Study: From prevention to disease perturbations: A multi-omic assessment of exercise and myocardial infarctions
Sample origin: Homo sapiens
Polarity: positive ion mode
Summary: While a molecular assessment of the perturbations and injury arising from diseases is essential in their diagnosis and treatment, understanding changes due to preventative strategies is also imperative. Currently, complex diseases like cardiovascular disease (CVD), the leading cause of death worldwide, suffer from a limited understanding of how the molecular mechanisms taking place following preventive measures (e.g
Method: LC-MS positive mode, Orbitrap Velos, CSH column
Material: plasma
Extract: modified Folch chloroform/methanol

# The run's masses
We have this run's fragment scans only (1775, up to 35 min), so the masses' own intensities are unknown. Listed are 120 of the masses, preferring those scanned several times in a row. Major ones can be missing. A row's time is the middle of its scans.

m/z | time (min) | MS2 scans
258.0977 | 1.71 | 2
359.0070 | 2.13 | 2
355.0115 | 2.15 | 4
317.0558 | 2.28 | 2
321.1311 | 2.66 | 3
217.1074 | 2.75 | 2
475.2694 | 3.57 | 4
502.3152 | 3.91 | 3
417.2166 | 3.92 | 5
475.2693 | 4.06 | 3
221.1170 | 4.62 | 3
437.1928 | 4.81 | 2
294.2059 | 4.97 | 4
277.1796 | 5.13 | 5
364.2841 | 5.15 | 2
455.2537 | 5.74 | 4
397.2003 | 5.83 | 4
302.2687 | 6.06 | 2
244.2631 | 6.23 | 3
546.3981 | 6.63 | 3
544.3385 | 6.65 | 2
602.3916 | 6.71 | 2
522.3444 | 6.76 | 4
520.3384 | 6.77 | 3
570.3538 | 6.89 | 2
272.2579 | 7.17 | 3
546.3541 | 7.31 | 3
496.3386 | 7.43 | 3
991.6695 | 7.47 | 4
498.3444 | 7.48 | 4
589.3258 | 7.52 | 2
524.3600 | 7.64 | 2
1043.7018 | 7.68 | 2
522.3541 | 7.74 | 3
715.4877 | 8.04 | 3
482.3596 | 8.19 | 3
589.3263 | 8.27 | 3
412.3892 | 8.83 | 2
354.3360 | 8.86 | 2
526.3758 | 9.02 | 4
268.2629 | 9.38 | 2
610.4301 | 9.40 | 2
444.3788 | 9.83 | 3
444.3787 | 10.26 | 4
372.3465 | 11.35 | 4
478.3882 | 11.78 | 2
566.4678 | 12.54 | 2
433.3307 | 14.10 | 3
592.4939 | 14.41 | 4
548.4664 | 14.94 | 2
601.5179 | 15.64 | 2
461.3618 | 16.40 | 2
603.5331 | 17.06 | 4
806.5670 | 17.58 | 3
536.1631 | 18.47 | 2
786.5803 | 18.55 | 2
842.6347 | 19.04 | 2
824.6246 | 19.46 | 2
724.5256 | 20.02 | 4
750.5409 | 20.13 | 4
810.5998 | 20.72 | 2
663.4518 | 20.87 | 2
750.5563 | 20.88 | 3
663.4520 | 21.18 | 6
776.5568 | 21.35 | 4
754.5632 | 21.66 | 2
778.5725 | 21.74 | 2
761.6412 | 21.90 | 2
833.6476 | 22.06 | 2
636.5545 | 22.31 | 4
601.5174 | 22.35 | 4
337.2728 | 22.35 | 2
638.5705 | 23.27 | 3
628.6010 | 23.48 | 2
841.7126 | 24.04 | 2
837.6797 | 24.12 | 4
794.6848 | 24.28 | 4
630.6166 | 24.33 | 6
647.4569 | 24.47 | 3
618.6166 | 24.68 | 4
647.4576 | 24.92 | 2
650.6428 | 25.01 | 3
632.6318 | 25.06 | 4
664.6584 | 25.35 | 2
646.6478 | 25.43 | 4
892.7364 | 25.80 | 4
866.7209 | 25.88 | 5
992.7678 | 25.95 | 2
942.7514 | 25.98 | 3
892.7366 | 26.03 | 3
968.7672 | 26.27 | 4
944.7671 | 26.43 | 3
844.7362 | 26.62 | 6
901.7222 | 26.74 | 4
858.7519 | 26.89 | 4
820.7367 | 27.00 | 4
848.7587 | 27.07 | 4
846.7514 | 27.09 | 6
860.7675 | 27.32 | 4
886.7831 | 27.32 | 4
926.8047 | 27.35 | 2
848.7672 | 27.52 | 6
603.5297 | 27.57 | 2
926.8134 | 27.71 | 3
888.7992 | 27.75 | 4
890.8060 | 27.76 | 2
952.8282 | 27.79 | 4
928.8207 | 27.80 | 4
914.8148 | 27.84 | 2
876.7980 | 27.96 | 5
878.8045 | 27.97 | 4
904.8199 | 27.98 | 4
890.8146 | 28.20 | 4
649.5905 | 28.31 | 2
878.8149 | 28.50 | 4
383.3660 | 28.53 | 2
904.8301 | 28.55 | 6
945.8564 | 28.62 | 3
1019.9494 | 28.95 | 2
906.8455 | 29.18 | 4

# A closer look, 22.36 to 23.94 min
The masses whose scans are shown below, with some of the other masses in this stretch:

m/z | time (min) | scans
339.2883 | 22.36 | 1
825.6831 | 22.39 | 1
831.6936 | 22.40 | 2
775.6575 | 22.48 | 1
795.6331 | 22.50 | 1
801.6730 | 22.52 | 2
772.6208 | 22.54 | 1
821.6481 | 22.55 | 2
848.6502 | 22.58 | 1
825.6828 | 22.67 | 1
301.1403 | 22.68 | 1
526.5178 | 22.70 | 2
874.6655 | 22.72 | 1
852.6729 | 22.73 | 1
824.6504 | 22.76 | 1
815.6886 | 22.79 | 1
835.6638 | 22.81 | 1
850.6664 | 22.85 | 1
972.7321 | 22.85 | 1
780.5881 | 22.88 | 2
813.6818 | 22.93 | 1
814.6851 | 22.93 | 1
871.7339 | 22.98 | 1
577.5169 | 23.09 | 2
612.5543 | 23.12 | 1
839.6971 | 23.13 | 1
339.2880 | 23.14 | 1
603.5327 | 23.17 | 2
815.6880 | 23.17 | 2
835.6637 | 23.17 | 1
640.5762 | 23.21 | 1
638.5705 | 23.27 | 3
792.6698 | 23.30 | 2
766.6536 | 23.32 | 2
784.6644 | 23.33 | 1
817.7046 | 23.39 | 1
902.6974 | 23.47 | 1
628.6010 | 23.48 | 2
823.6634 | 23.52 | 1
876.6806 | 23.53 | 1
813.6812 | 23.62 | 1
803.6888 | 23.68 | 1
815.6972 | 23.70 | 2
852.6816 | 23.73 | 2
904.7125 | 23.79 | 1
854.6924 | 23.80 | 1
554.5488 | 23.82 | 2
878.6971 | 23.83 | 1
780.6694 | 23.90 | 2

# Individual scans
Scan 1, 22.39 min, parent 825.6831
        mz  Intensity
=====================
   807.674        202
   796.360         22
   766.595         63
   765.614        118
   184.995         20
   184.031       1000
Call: Likely the lipid SM 43:3;O2 (C48H93N2O6P, [M+H]+). This scan alone may not settle the call. (p = 0.76).
Annotated peaks:
  765.614 C46H86O6P+
  807.674 C48H92N2O5P+

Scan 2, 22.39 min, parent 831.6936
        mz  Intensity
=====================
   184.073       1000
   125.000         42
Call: C47H96N2O7P+; most likely C47H95N2O7P as [M+H]+. No structure assigned. (p = 0.85).
Annotated peaks:
  125.000 C2H6O4P+
  184.073 C5H15NO4P+

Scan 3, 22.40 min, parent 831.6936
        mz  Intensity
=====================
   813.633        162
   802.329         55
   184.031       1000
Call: C47H96N2O7P+; most likely C47H95N2O7P as [M+H]+. No structure assigned. This scan alone may not settle the call. (p = 0.79)

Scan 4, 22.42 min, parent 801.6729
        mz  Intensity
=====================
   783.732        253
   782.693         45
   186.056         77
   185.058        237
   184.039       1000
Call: Likely the lipid SM 41:2;O2 (C46H91N2O6P, [M+H]+). What was isolated is the M+2 isotope of that ion. (p = 0.83)

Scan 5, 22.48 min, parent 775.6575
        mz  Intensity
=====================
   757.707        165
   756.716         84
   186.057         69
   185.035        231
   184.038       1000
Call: Ion formula probably C44H90N2O6P+. What was isolated is the M+2 isotope of that ion.

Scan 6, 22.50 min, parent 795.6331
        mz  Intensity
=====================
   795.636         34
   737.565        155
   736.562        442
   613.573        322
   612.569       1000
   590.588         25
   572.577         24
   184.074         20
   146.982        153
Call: C44H89N2NaO6P+; most likely C44H89N2O6P as [M+Na]+. No structure assigned. (p = 0.78). Likely class: Sphingolipids.
Annotated peaks:
  146.982 C2H5NaO4P+
  736.562 C41H80NNaO6P+
  795.636 precursor

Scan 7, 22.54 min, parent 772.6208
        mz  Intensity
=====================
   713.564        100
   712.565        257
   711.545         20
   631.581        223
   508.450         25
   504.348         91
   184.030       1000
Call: Tentatively the lipid PC O-36:2 (C44H86NO7P, [M+H]+). (p = 0.70).
Annotated peaks:
  712.565 C41H79NO6P+

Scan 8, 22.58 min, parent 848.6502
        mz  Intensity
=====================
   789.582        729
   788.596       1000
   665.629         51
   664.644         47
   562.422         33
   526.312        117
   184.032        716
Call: Ion formula probably C50H91NO7P+. This scan alone may not settle the call.

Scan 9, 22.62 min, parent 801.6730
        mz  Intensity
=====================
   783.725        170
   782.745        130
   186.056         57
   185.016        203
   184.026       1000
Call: Ion formula probably C46H92N2O6P+. What was isolated is the M+2 isotope of that ion.

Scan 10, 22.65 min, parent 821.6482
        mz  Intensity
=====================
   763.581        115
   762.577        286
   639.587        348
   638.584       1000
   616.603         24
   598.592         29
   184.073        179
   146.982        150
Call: C46H91N2NaO6P+; most likely C46H91N2O6P as [M+Na]+. No structure assigned. (p = 0.99). Likely class: Sphingolipids.
Annotated peaks:
  146.982 C2H5NaO4P+
  638.584 C41H77NNaO2+
  762.577 C43H82NNaO6P+

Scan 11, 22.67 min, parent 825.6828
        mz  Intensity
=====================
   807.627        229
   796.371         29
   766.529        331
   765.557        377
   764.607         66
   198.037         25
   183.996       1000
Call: Ion formula C48H94N2O6P+; adduct and structure open. This scan alone may not settle the call.

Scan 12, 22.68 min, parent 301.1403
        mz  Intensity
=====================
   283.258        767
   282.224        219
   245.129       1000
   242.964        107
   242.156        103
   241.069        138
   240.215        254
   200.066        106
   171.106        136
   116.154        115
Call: Ion formula probably C16H22NaO4+. This scan alone may not settle the call.

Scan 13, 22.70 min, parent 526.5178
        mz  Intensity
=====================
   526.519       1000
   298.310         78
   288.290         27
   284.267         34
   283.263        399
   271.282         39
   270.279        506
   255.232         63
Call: Ion formula C33H68NO3+; adduct and structure open. This scan alone may not settle the call. (p = 0.97).
Annotated peaks:
  255.232 C16H31O2+
  270.279 C17H36NO+
  283.263 C18H35O2+
  288.290 C17H38NO2+
  298.310 C19H40NO+
  526.519 precursor

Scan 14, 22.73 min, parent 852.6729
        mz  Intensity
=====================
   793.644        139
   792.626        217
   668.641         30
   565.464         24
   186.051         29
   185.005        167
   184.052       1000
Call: Likely the lipid PC O-42:5 (C50H92NO7P, [M+H]+). What was isolated is the M+2 isotope of that ion. (p = 0.75)

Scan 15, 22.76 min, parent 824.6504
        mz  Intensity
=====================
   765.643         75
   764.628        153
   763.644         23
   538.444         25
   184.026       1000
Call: Ion formula probably C48H91NO7P+. Much of the strong signal is not assigned to this ion.

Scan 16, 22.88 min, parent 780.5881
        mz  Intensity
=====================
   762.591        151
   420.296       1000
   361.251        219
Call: Ion formula probably C45H83NO7P+. This scan alone may not settle the call.

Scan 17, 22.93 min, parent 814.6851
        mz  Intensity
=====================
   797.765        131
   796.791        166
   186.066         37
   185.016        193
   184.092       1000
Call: Ion formula probably C47H94N2O6P+. What was isolated is the M+1 isotope of that ion.

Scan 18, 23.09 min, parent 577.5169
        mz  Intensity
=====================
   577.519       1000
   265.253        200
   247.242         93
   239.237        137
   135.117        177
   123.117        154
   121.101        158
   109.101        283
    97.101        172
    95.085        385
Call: Ion formula C37H69O4+; adduct and structure open. (p = 1.00).
Annotated peaks:
  95.085 C7H11+
  97.101 C7H13+
  109.101 C8H13+
  121.101 C9H13+
  123.117 C9H15+
  135.117 C10H15+
  239.237 C16H31O+
  247.242 C18H31+
  265.253 C18H33O+
  577.519 precursor

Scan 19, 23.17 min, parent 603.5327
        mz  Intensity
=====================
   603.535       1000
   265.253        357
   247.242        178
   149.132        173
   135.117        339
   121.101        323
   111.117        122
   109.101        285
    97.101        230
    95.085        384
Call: C39H71O4+; most likely C39H72O5 as [M+H-H2O]+. No structure assigned. (p = 0.96).
Annotated peaks:
  95.085 C7H11+
  97.101 C7H13+
  109.101 C8H13+
  111.117 C8H15+
  121.101 C9H13+
  135.117 C10H15+
  149.132 C11H17+
  247.242 C18H31+
  265.253 C18H33O+
  603.535 precursor

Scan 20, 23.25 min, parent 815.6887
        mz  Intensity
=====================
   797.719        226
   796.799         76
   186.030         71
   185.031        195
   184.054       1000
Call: Ion formula probably C47H94N2O6P+. What was isolated is the M+2 isotope of that ion.

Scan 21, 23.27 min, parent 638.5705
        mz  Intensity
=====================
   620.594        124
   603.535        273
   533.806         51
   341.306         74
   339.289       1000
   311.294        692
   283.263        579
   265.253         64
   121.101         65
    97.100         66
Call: Level 3: DG 18:1_18:1 | C39H72O5 | [M+NH4]+.
Annotated peaks:
  97.100 C7H13+
  121.101 C9H13+
  265.253 C18H33O+
  283.263 C18H35O2+
  311.294 C20H39O2+
  339.289 C21H39O3+
  603.535 C39H71O4+

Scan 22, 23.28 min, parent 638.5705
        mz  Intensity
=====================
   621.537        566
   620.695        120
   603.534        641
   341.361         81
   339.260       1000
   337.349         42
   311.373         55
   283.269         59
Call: Ion formula probably C39H76NO5+.

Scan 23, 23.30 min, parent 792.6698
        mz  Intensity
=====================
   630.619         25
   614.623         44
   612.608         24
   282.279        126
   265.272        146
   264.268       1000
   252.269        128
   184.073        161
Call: Tentatively the lipid HexCer 42:2;O2 (C48H91NO8, [M+H-H2O]+). (p = 0.70).
Annotated peaks:
  252.269 C17H34N+
  264.268 C18H34N+
  282.279 C18H36NO+
  614.623 C42H80NO+

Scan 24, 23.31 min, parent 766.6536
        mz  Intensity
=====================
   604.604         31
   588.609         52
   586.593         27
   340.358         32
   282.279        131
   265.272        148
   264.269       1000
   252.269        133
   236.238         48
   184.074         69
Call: C46H88NO7+; most likely C46H89NO8 as [M+H-H2O]+. No structure assigned. (p = 0.98).
Annotated peaks:
  236.238 C16H30N+
  252.269 C17H34N+
  264.269 C18H34N+
  282.279 C18H36NO+
  588.609 C40H78NO+

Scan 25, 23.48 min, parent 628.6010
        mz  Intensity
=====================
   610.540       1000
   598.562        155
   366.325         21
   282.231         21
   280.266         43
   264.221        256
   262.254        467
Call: Ion formula probably C42H78NO2+. This scan alone may not settle the call. Much of the strong signal is not assigned to this ion.

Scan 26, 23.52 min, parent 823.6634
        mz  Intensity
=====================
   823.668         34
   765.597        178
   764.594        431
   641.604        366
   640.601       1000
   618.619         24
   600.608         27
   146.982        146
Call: C46H93N2NaO6P+; most likely C46H93N2O6P as [M+Na]+. No structure assigned. (p = 0.89).
Annotated peaks:
  146.982 C2H5NaO4P+
  764.594 C43H84NNaO6P+
  823.668 precursor

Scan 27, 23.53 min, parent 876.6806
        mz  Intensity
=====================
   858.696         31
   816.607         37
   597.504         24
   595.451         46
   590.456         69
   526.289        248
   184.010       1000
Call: Ion formula probably C52H95NO7P+. This scan alone may not settle the call. Much of the strong signal is not assigned to this ion.

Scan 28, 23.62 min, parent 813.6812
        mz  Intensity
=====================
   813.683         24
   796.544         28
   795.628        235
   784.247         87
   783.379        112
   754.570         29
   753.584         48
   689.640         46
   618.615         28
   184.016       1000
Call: Ion formula probably C47H94N2O6P+. This scan alone may not settle the call. (p = 0.69).
Annotated peaks:
  184.016 C7H7NO3P+
  813.683 precursor

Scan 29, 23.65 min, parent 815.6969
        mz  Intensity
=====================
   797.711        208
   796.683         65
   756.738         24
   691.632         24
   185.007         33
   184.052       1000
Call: Tentatively the lipid SM 42:1;O2 (C47H95N2O6P, [M+H]+). (p = 0.60)

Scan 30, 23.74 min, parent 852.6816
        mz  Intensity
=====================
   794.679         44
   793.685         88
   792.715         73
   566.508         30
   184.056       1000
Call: Ion formula C50H95NO7P+; adduct and structure open. This scan alone may not settle the call.

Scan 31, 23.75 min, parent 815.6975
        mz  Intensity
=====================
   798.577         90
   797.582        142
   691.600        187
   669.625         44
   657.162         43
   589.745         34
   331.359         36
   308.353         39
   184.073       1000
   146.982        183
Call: Tentatively the lipid SM 42:1;O2 (C47H95N2O6P, [M+H]+). This scan alone may not settle the call. (p = 0.67).
Annotated peaks:
  184.073 C5H15NO4P+
  691.600 C40H84O6P+

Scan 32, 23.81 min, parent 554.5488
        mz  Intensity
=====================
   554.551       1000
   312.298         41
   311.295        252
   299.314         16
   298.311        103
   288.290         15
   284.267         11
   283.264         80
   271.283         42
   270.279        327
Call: Ion formula probably C35H72NO3+. This scan alone may not settle the call. (p = 0.80).
Annotated peaks:
  270.279 C17H36NO+
  283.264 C18H35O2+
  288.290 C17H38NO2+
  298.311 C19H40NO+
  311.295 C20H39O2+
  554.551 precursor

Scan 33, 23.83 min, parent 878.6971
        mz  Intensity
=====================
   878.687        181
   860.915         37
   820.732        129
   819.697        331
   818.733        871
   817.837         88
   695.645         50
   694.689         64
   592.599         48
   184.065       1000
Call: Ion formula probably C52H97NO7P+. This scan alone may not settle the call. (p = 0.74).
Annotated peaks:
  695.645 C44H88O3P+
  819.697 C51H96O5P+

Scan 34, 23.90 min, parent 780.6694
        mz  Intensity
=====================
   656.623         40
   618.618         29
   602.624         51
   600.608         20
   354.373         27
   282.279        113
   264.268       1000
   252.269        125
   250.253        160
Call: C47H90NO7+; most likely C47H91NO8 as [M+H-H2O]+. No structure assigned. (p = 0.99).
Annotated peaks:
  250.253 C17H32N+
  252.269 C17H34N+
  264.268 C18H34N+
  282.279 C18H36NO+
  602.624 C41H80NO+

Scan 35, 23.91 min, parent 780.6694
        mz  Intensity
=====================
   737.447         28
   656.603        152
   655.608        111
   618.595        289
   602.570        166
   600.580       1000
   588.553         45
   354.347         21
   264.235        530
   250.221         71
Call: Ion formula C47H90NO7+; adduct and structure open. This scan alone may not settle the call.

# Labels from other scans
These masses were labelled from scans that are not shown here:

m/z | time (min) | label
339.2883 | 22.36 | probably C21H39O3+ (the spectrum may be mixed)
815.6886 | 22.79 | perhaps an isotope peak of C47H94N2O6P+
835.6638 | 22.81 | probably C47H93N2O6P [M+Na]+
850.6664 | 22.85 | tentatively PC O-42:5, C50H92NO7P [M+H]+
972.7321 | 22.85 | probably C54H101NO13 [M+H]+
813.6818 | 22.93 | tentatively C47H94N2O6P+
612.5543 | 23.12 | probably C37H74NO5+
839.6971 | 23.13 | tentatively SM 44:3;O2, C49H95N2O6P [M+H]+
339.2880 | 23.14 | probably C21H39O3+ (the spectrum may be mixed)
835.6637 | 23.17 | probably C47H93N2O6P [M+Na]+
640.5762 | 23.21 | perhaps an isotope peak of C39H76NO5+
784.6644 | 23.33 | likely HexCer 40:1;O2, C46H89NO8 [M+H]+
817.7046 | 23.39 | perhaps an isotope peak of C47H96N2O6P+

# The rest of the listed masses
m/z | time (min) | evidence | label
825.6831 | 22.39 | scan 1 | likely SM 43:3;O2, C48H93N2O6P [M+H]+
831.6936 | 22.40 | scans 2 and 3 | probably C47H95N2O7P [M+H]+
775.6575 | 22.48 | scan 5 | perhaps an isotope peak of C44H90N2O6P+
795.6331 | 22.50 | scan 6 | probably C44H89N2O6P [M+Na]+
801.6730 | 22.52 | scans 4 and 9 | perhaps an isotope peak of C46H92N2O6P+
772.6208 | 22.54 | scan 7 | tentatively PC O-36:2, C44H86NO7P [M+H]+
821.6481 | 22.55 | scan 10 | probably C46H91N2O6P [M+Na]+
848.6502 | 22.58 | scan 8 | tentatively C50H91NO7P+
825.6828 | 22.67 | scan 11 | probably C48H94N2O6P+
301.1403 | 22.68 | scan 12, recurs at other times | tentatively C16H22NaO4+ (perhaps background, or a peak's tail)
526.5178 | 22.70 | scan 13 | probably C33H68NO3+
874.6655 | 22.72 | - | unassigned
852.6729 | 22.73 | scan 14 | perhaps an isotope peak of C50H93NO7P+
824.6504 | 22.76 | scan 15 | tentatively C48H91NO7P+ (the spectrum may be mixed)
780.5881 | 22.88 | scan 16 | tentatively C45H83NO7P+
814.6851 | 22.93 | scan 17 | perhaps an isotope peak of C47H94N2O6P+
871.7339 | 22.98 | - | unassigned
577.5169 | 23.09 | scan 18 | C37H69O4+
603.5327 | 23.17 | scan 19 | probably C39H72O5 [M+H-H2O]+
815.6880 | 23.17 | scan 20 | perhaps an isotope peak of C47H94N2O6P+
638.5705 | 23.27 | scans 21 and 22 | DG 18:1_18:1, C39H72O5 [M+NH4]+
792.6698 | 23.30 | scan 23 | tentatively HexCer 42:2;O2, C48H91NO8 [M+H-H2O]+
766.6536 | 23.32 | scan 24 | probably C46H89NO8 [M+H-H2O]+
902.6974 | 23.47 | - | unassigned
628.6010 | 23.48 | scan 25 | tentatively C42H78NO2+ (the spectrum may be mixed)
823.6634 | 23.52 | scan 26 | probably C46H93N2O6P [M+Na]+
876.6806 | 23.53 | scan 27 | tentatively C52H95NO7P+ (the spectrum may be mixed)
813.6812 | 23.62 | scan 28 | tentatively C47H94N2O6P+
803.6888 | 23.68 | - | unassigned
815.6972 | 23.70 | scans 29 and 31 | tentatively SM 42:1;O2, C47H95N2O6P [M+H]+
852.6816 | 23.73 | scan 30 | probably C50H95NO7P+
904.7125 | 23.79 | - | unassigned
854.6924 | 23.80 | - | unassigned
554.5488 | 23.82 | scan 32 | tentatively C35H72NO3+
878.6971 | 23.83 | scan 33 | tentatively C52H97NO7P+
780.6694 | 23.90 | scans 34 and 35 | probably C47H91NO8 [M+H-H2O]+